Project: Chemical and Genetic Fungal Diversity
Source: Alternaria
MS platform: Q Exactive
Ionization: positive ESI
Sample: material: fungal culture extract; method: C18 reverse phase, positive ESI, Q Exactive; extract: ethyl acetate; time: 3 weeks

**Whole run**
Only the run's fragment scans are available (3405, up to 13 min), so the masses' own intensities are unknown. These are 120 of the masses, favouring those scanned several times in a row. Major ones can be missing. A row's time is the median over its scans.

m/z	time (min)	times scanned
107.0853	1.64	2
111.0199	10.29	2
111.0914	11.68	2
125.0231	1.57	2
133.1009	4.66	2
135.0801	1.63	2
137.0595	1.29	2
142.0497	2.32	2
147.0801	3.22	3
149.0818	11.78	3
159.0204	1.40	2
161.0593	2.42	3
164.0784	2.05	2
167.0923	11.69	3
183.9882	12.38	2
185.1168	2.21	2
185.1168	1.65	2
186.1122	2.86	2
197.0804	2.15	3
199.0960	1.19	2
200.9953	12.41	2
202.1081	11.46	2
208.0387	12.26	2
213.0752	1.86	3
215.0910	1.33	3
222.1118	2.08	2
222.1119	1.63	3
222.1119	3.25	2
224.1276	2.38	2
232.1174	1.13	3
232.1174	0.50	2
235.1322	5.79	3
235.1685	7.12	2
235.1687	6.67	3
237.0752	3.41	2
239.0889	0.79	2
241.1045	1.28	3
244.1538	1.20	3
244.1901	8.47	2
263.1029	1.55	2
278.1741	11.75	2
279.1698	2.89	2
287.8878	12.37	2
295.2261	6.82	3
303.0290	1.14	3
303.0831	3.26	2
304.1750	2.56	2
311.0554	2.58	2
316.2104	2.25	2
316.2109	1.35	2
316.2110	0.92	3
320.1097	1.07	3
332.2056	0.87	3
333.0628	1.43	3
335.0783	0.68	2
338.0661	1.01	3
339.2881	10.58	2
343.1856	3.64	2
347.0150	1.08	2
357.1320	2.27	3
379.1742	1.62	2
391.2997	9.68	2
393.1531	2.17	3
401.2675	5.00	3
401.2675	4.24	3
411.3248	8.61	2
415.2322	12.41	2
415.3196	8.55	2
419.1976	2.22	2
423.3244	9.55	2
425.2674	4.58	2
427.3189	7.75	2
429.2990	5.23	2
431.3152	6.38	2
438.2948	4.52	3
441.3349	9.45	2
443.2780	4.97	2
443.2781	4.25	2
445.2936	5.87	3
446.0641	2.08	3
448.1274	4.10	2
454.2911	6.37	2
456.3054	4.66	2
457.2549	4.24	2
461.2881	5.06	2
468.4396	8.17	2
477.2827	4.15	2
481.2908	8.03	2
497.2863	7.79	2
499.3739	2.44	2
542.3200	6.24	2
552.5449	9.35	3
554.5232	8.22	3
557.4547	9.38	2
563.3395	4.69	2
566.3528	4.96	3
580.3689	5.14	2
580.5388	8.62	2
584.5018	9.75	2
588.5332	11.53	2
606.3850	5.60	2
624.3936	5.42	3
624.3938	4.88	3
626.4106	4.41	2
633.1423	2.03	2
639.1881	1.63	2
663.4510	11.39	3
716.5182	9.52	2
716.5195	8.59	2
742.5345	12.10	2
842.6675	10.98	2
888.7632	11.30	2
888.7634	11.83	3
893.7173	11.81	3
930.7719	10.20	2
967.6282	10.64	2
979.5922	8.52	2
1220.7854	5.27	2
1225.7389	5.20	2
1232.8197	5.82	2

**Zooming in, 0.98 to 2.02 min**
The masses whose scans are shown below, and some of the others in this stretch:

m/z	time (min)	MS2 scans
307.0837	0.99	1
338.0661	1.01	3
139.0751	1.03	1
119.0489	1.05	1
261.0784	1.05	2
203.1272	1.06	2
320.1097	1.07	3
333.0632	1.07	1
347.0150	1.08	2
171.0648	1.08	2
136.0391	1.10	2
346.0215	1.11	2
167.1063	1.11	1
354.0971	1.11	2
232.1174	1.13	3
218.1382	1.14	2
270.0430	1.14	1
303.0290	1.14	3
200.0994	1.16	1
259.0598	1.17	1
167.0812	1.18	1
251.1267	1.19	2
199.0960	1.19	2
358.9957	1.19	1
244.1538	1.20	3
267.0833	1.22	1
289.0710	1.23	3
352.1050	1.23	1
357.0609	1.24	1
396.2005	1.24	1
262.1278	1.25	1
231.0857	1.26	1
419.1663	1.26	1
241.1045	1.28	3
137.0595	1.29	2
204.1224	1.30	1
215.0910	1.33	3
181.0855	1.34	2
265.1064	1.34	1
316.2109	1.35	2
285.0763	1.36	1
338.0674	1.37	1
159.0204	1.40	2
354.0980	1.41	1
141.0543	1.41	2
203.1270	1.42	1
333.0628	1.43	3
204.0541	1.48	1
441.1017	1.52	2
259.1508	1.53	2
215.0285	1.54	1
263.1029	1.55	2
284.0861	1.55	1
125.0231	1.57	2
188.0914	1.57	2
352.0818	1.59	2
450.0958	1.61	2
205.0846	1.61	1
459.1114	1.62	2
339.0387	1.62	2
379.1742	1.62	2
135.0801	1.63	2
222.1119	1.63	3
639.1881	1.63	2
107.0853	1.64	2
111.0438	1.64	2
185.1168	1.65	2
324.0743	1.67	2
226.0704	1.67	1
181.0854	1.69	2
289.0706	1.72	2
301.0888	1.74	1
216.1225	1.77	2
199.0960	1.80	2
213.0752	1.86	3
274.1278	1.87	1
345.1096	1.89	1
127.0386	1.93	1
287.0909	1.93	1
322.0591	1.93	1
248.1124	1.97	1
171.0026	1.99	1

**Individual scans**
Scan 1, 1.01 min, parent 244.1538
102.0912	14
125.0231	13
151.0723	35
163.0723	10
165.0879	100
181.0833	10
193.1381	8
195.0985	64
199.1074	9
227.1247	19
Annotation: Composition C12H22NO4+; not identified further. A better scan would help confirm this. Some main peaks are unassigned, so the spectrum may be mixed.

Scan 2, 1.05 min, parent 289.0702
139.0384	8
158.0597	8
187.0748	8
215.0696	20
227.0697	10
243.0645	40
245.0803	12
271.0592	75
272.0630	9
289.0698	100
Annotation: Tentative composition C15H13O6+. A better scan would help confirm this.
Peak formulas, by exact mass:
- 139.0384 C7H7O3+
- 187.0748 C12H11O2+
- 215.0696 C13H11O3+ (C2H2O3 lost)
- 227.0697 C14H11O3+ (CH2O3 lost)
- 243.0645 C14H11O4+ (CH2O2 lost)
- 245.0803 C14H13O4+ (CO2 lost)
- 271.0592 C15H11O5+ (H2O lost)
- 289.0698 C15H13O6+ precursor

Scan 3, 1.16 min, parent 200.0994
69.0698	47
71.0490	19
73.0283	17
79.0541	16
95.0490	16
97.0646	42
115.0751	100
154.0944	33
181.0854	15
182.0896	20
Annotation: Ion C10H15O4+, likely [M+H]+ of C10H14O4; structure open. What was isolated is the M+1 isotope of that ion.

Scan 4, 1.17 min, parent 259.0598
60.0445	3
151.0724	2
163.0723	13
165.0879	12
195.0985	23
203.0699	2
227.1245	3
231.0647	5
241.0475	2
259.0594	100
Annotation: Composition C14H11O5+; not identified further. A better scan would help confirm this.

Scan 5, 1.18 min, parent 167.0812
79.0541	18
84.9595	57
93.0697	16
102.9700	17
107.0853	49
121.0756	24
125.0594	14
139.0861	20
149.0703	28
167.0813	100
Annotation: Ion C8H11N2O2+, likely [M+H]+ of C8H10N2O2; structure open.

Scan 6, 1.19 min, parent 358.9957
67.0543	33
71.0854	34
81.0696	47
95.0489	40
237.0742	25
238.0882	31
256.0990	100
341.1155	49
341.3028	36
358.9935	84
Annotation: Ion C12H14Cl2KN2O4+, likely [M+K]+ of C12H14Cl2N2O4; structure open. This ion alone may not settle the call.
Peak formulas, by exact mass:
- 67.0543 C5H7+
- 71.0854 C5H11+
- 81.0696 C6H9+
- 95.0489 C6H7O+
- 358.9935 C12H14Cl2KN2O4+ precursor

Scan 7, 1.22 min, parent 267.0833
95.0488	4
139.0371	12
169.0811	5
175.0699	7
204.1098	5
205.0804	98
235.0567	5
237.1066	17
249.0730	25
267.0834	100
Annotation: Ion C11H16NaO6+, likely [M+Na]+ of C11H16O6; structure open.

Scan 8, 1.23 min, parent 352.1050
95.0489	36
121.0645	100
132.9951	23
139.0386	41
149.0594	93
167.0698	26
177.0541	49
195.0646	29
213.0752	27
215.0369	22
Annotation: Likely calcium adduct ion: CaC15H22NO6+.

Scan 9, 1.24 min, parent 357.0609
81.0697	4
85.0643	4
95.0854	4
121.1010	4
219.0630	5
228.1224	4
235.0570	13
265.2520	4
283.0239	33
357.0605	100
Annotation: By mass alone: 121.1010 C9H13+, 95.0854 C7H11+, 85.0643 C5H9O+, 81.0697 C6H9+.

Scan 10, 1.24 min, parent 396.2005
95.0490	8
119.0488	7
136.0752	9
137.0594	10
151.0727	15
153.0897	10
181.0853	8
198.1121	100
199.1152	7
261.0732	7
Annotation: By mass alone: 137.0594 C8H9O2+, 136.0752 C8H10NO+, 95.0490 C6H7O+.

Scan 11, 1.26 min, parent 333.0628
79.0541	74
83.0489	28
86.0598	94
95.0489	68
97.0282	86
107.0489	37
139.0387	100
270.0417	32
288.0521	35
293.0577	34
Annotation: By mass alone: 139.0387 C7H7O3+, 107.0489 C7H7O+, 97.0282 C5H5O2+, 95.0489 C6H7O+, 86.0598 C4H8NO+, 83.0489 C5H7O+, 79.0541 C6H7+. Tentative formulas, best first: C16H14ClN2O4+, score 0.44.

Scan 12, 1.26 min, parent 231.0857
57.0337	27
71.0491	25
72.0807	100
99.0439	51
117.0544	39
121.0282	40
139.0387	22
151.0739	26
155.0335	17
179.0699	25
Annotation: Composition C10H15O6+; not identified further.
Peak formulas, by exact mass:
- 57.0337 C3H5O+
- 71.0491 C4H7O+
- 99.0439 C5H7O2+
- 117.0544 C5H9O3+
- 121.0282 C7H5O2+
- 139.0387 C7H7O3+ (C3H8O3 lost)
- 155.0335 C7H7O4+ (C3H8O2 lost)

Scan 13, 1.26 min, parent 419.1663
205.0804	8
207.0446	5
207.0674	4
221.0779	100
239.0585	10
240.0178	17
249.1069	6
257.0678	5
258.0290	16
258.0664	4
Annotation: Tentative composition C20H28NaO8+.
Peak formulas, by exact mass:
- 221.0779 C10H14NaO4+

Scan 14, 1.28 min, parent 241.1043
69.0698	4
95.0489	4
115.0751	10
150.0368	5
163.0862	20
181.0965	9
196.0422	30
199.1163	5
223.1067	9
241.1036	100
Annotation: Tentative composition C10H18NaO5+. A better scan would help confirm this.

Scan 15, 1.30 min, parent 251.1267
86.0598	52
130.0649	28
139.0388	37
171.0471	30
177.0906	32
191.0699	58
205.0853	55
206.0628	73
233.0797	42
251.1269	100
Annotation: Ion C14H19O4+, likely [M+H]+ of C14H18O4; structure open.
Peak formulas, by exact mass:
- 139.0388 C7H7O3+
- 177.0906 C11H13O2+ (C3H6O2 lost)
- 191.0699 C11H11O3+ (C3H8O lost)
- 205.0853 C12H13O3+ (C2H6O lost)
- 251.1269 C14H19O4+ precursor

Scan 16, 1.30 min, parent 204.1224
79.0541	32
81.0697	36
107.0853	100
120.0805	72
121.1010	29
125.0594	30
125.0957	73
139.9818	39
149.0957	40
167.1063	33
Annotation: Tentative composition C9H18NO4+.
Peak formulas, by exact mass:
- 79.0541 C6H7+
- 81.0697 C6H9+
- 107.0853 C8H11+
- 125.0594 C7H9O2+
- 125.0957 C8H13O+ (CH5NO3 lost)

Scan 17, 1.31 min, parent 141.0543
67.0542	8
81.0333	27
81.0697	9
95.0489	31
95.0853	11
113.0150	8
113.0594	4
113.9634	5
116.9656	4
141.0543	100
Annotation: Ion C7H9O3+, likely [M+H]+ of C7H8O3; structure open.
Peak formulas, by exact mass:
- 67.0542 C5H7+ (C2H2O3 lost)
- 81.0333 C5H5O+ (C2H4O2 lost)
- 95.0489 C6H7O+ (CH2O2 lost)
- 113.0594 C6H9O2+ (CO lost)
- 141.0543 C7H9O3+ precursor

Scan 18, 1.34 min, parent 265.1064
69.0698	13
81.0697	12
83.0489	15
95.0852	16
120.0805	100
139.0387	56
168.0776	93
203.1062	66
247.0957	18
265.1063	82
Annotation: Losses from the precursor: H2O to 247.0957. By mass alone: 139.0387 C7H7O3+, 120.0805 C8H10N+, 95.0852 C7H11+, 83.0489 C5H7O+, 81.0697 C6H9+, 69.0698 C5H9+.

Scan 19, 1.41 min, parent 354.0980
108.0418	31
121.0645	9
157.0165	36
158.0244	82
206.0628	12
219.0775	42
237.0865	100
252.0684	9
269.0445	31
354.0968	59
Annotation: By mass alone: 121.0645 C8H9O+.

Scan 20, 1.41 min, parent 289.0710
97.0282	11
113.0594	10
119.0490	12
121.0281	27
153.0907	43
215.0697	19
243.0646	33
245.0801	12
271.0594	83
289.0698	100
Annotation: Tentative composition C15H13O6+.
Peak formulas, by exact mass:
- 97.0282 C5H5O2+
- 119.0490 C8H7O+
- 121.0281 C7H5O2+
- 215.0697 C13H11O3+ (C2H2O3 lost)
- 243.0646 C14H11O4+ (CH2O2 lost)
- 245.0801 C14H13O4+ (CO2 lost)
- 271.0594 C15H11O5+ (H2O lost)
- 289.0698 C15H13O6+ precursor

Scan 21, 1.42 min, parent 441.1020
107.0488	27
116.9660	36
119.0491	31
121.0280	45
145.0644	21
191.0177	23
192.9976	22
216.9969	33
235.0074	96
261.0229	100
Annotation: Reads as metal adduct ion.

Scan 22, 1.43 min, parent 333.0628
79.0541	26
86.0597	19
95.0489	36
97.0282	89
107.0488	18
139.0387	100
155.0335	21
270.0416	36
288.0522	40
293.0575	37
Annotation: Likely calcium adduct ion: CaC15H17O6+.

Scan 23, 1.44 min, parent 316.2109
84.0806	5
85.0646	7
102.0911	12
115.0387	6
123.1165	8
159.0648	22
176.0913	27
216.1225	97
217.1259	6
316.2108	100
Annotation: [M+H]+ of C16H29NO5; best candidate, uncertain: COC(=O)CCC(=O)OCCN1C(C)(C)CC(O)CC1(C)C.
Structure candidates for C16H29NO5 [M+H]+, most likely first:
- COC(=O)CCC(=O)OCCN1C(C)(C)CC(O)CC1(C)C: 0.65
- C=C(CC(=O)OC)OOCCN1C(C)(C)CC(O)CC1(C)C: 0.06
- COC(=O)CCC(=O)OCCN1C(C)(C)CCC(O)C1(C)C: 0.03
- not listed: 0.26
Peak formulas, by exact mass:
- 84.0806 C5H10N+
- 85.0646 C5H9O+
- 102.0911 C5H12NO+
- 115.0387 C5H7O3+
- 123.1165 C9H15+
- 159.0648 C7H11O4+
- 176.0913 C7H14NO4+
- 216.1225 C10H18NO4+
- 316.2108 C16H30NO5+ precursor

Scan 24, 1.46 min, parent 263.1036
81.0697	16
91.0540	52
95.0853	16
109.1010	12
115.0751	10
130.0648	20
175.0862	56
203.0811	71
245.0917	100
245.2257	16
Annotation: Tentative composition C13H20KO3+. This ion alone may not settle the call.

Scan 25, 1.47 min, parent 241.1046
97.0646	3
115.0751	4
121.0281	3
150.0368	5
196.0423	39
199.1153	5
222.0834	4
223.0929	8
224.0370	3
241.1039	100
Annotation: Tentative composition C10H18NaO5+. This ion alone may not settle the call.

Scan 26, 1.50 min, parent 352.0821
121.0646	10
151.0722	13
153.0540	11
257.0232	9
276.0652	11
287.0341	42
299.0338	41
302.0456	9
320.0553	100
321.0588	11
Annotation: [M+NH4]+ of C13H16Cl2N2O4; best candidate, uncertain: CC(=O)Nc1ccc(C(O)C(CO)NC(=O)C(Cl)Cl)cc1. Likely class: Benzene and substituted derivatives. A better scan would help confirm this.
Structure candidates for C13H16Cl2N2O4 [M+NH4]+, most likely first:
- CC(=O)Nc1ccc(C(O)C(CO)NC(=O)C(Cl)Cl)cc1: 0.57
- not listed: 0.43
Peak formulas, by exact mass:
- 121.0646 C8H9O+
- 153.0540 C8H9O3+
- 257.0232 C11H11Cl2N2O+
- 276.0652 C11H16Cl2N3O+ (C2H4O3 lost)
- 287.0341 C12H13Cl2N2O2+
- 299.0338 C13H13Cl2N2O2+ (2 H2O + NH3 lost)
- 302.0456 C12H14Cl2N3O2+
- 320.0553 C12H16Cl2N3O3+ (CH4O lost)

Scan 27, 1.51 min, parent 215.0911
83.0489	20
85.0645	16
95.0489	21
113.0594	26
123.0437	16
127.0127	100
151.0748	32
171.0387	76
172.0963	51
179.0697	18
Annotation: Ion C10H15O5+, likely [M+H]+ of C10H14O5; structure open.

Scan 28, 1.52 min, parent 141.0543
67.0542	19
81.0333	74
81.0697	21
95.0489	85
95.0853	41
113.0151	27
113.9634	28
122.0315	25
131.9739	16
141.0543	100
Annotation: Ion C7H9O3+, likely [M+H]+ of C7H8O3; structure open.
Structure candidates for C7H8O3 [M+H]+, most likely first:
- 3-(furan-2-yl)propanoic acid, O=C(O)CCc1ccco1: 0.11
- not listed: 0.89
Peak formulas, by exact mass:
- 67.0542 C5H7+ (C2H2O3 lost)
- 81.0333 C5H5O+ (C2H4O2 lost)
- 95.0489 C6H7O+ (CH2O2 lost)
- 141.0543 C7H9O3+ precursor

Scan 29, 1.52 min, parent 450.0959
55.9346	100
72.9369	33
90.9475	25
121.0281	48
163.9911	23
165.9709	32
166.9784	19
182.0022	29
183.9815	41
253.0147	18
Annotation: Unknown.

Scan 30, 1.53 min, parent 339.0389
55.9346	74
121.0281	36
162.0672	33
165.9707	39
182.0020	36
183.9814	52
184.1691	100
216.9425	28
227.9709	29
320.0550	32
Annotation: Likely iron adduct ion: FeC13H17NO6+.

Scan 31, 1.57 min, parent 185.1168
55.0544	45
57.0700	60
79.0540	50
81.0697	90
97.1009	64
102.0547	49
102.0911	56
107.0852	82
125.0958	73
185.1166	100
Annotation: Losses from the precursor: C2H4O2 to 125.0958. By mass alone: 125.0958 C8H13O+, 107.0852 C8H11+, 97.1009 C7H13+, 81.0697 C6H9+, 79.0540 C6H7+, 57.0700 C4H9+, 55.0544 C4H7+.

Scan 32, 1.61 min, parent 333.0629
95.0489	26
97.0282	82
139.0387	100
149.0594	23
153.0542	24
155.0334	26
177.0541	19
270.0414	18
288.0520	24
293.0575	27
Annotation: Likely calcium adduct ion: CaC15H17O6+.

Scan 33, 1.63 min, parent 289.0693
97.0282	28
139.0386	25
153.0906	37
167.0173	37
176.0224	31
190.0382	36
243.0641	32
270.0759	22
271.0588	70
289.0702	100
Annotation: Tentative composition C15H13O6+.

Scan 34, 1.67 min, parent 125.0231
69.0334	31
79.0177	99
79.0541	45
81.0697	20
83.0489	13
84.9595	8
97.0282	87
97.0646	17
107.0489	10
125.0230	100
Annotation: Ion C6H5O3+, likely [M+H]+ of C6H4O3; structure open.
Structure candidates for C6H4O3 [M+H]+, most likely first:
- 2,5-Furandicarboxaldehyde, O=Cc1ccc(C=O)o1: 0.03
- 6-oxopyran-3-carbaldehyde, O=Cc1ccc(=O)oc1: 0.03
- 2-(5-oxofuran-2-ylidene)acetaldehyde, O=CC=C1C=CC(=O)O1: 0.03
- 7,8-dioxabicyclo[4.2.0]octa-1,3,5-trien-2-ol, Oc1cccc2ooc12: 0.03
- not listed: 0.88
Peak formulas, by exact mass:
- 69.0334 C4H5O+ (C2O2 lost)
- 79.0177 C5H3O+ (CH2O2 lost)
- 97.0282 C5H5O2+ (CO lost)
- 125.0230 C6H5O3+ precursor

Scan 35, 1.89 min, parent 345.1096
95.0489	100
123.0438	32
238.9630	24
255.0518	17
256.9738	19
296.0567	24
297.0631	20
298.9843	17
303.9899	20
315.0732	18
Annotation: Reads as metal adduct ion.

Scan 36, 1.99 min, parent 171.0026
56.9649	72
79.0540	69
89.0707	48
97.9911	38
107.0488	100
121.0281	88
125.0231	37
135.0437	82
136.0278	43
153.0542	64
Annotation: Unassigned.

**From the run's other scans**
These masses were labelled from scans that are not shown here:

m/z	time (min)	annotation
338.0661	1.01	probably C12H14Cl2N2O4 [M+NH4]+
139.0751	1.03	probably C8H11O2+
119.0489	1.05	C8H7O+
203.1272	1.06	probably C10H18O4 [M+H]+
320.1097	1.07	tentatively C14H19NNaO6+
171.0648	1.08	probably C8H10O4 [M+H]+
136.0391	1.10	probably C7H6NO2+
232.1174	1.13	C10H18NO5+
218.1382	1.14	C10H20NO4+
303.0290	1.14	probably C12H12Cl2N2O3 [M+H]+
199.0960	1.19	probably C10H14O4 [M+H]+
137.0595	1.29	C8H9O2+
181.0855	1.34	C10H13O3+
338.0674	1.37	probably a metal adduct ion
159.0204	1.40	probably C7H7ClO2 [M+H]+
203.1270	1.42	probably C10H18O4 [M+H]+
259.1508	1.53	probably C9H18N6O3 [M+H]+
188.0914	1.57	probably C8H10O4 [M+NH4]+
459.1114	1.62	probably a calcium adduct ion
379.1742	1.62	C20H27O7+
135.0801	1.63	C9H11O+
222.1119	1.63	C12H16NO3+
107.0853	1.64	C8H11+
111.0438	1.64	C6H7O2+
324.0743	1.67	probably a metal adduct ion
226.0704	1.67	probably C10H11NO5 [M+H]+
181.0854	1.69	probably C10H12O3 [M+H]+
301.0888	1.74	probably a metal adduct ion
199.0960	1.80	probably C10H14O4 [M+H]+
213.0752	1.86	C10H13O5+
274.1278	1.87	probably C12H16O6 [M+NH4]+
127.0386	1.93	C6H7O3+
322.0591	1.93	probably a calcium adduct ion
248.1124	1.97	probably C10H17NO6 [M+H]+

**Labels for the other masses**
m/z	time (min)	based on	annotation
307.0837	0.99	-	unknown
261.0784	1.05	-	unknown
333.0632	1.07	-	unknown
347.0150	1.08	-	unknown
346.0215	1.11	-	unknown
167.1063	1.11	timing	probably [M+H-2H2O]+ of the molecule that gives 203.1272 (C10H18O4)
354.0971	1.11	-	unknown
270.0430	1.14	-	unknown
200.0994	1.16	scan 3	perhaps an isotope peak of C10H15O4+
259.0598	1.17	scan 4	probably C14H11O5+
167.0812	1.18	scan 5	probably C8H10N2O2 [M+H]+
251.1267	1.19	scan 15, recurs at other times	probably C14H18O4 [M+H]+ (perhaps background, or a peak's tail)
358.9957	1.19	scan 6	probably C12H14Cl2N2O4 [M+K]+
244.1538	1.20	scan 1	probably C12H22NO4+ (the spectrum may be mixed)
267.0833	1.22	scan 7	probably C11H16O6 [M+Na]+
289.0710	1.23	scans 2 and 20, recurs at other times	tentatively C15H13O6+ (perhaps background, or a peak's tail)
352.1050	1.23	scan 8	probably a calcium adduct ion
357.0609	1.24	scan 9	unknown
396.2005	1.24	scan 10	unknown
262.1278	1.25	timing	probably [M+NH4]+ of the molecule that gives 267.0833 (C11H16O6)
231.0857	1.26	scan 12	C10H15O6+
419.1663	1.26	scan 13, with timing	probably [2M+Na]+ of the molecule that gives 199.0960 (C10H14O4)
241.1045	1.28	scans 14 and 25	tentatively C10H18NaO5+
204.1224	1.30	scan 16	tentatively C9H18NO4+
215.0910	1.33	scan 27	probably C10H14O5 [M+H]+
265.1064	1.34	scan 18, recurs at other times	unknown (perhaps background, or a peak's tail)
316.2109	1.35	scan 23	tentatively COC(=O)CCC(=O)OCCN1C(C)(C)CC(O)CC1(C)C, C16H29NO5 [M+H]+, usually a lab contaminant
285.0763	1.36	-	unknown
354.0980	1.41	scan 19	unknown
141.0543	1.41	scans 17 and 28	probably C7H8O3 [M+H]+
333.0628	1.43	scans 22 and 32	probably a calcium adduct ion
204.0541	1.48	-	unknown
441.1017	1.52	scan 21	probably a metal adduct ion
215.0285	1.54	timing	probably [M+2Na-H]+ of the molecule that gives 188.0914 (C8H10O4)
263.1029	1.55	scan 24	tentatively C13H20KO3+
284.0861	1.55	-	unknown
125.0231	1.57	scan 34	probably C6H4O3 [M+H]+
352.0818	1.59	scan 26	tentatively CC(=O)Nc1ccc(C(O)C(CO)NC(=O)C(Cl)Cl)cc1, C13H16Cl2N2O4 [M+NH4]+
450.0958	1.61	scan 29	unknown
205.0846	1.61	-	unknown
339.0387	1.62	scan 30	probably an iron adduct ion
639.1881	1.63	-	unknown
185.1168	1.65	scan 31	unknown
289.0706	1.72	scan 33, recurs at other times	tentatively C15H13O6+ (perhaps background, or a peak's tail)
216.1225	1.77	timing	probably [M+NH4]+ of the molecule that gives 199.0960 (C10H14O4)
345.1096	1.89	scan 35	probably a metal adduct ion
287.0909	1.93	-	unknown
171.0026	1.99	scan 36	unknown

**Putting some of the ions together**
- At 1.06 min, 2 masses probably come from one molecule, C10H18O4: 203.1272 [M+H]+ and 167.1063 [M+H-2H2O]+.
- At 1.19 min, 2 masses probably come from one molecule, C10H14O4: 199.0960 [M+H]+ and 419.1663 [2M+Na]+.
- At 1.22 min, 2 masses probably come from one molecule, C11H16O6: 267.0833 [M+Na]+ and 262.1278 [M+NH4]+.
- At 1.57 min, 2 masses probably come from one molecule, C8H10O4: 188.0914 [M+NH4]+ and 215.0285 [M+2Na-H]+.
- At 1.80 min, 2 masses probably come from one molecule, C10H14O4: 199.0960 [M+H]+ and 216.1225 [M+NH4]+.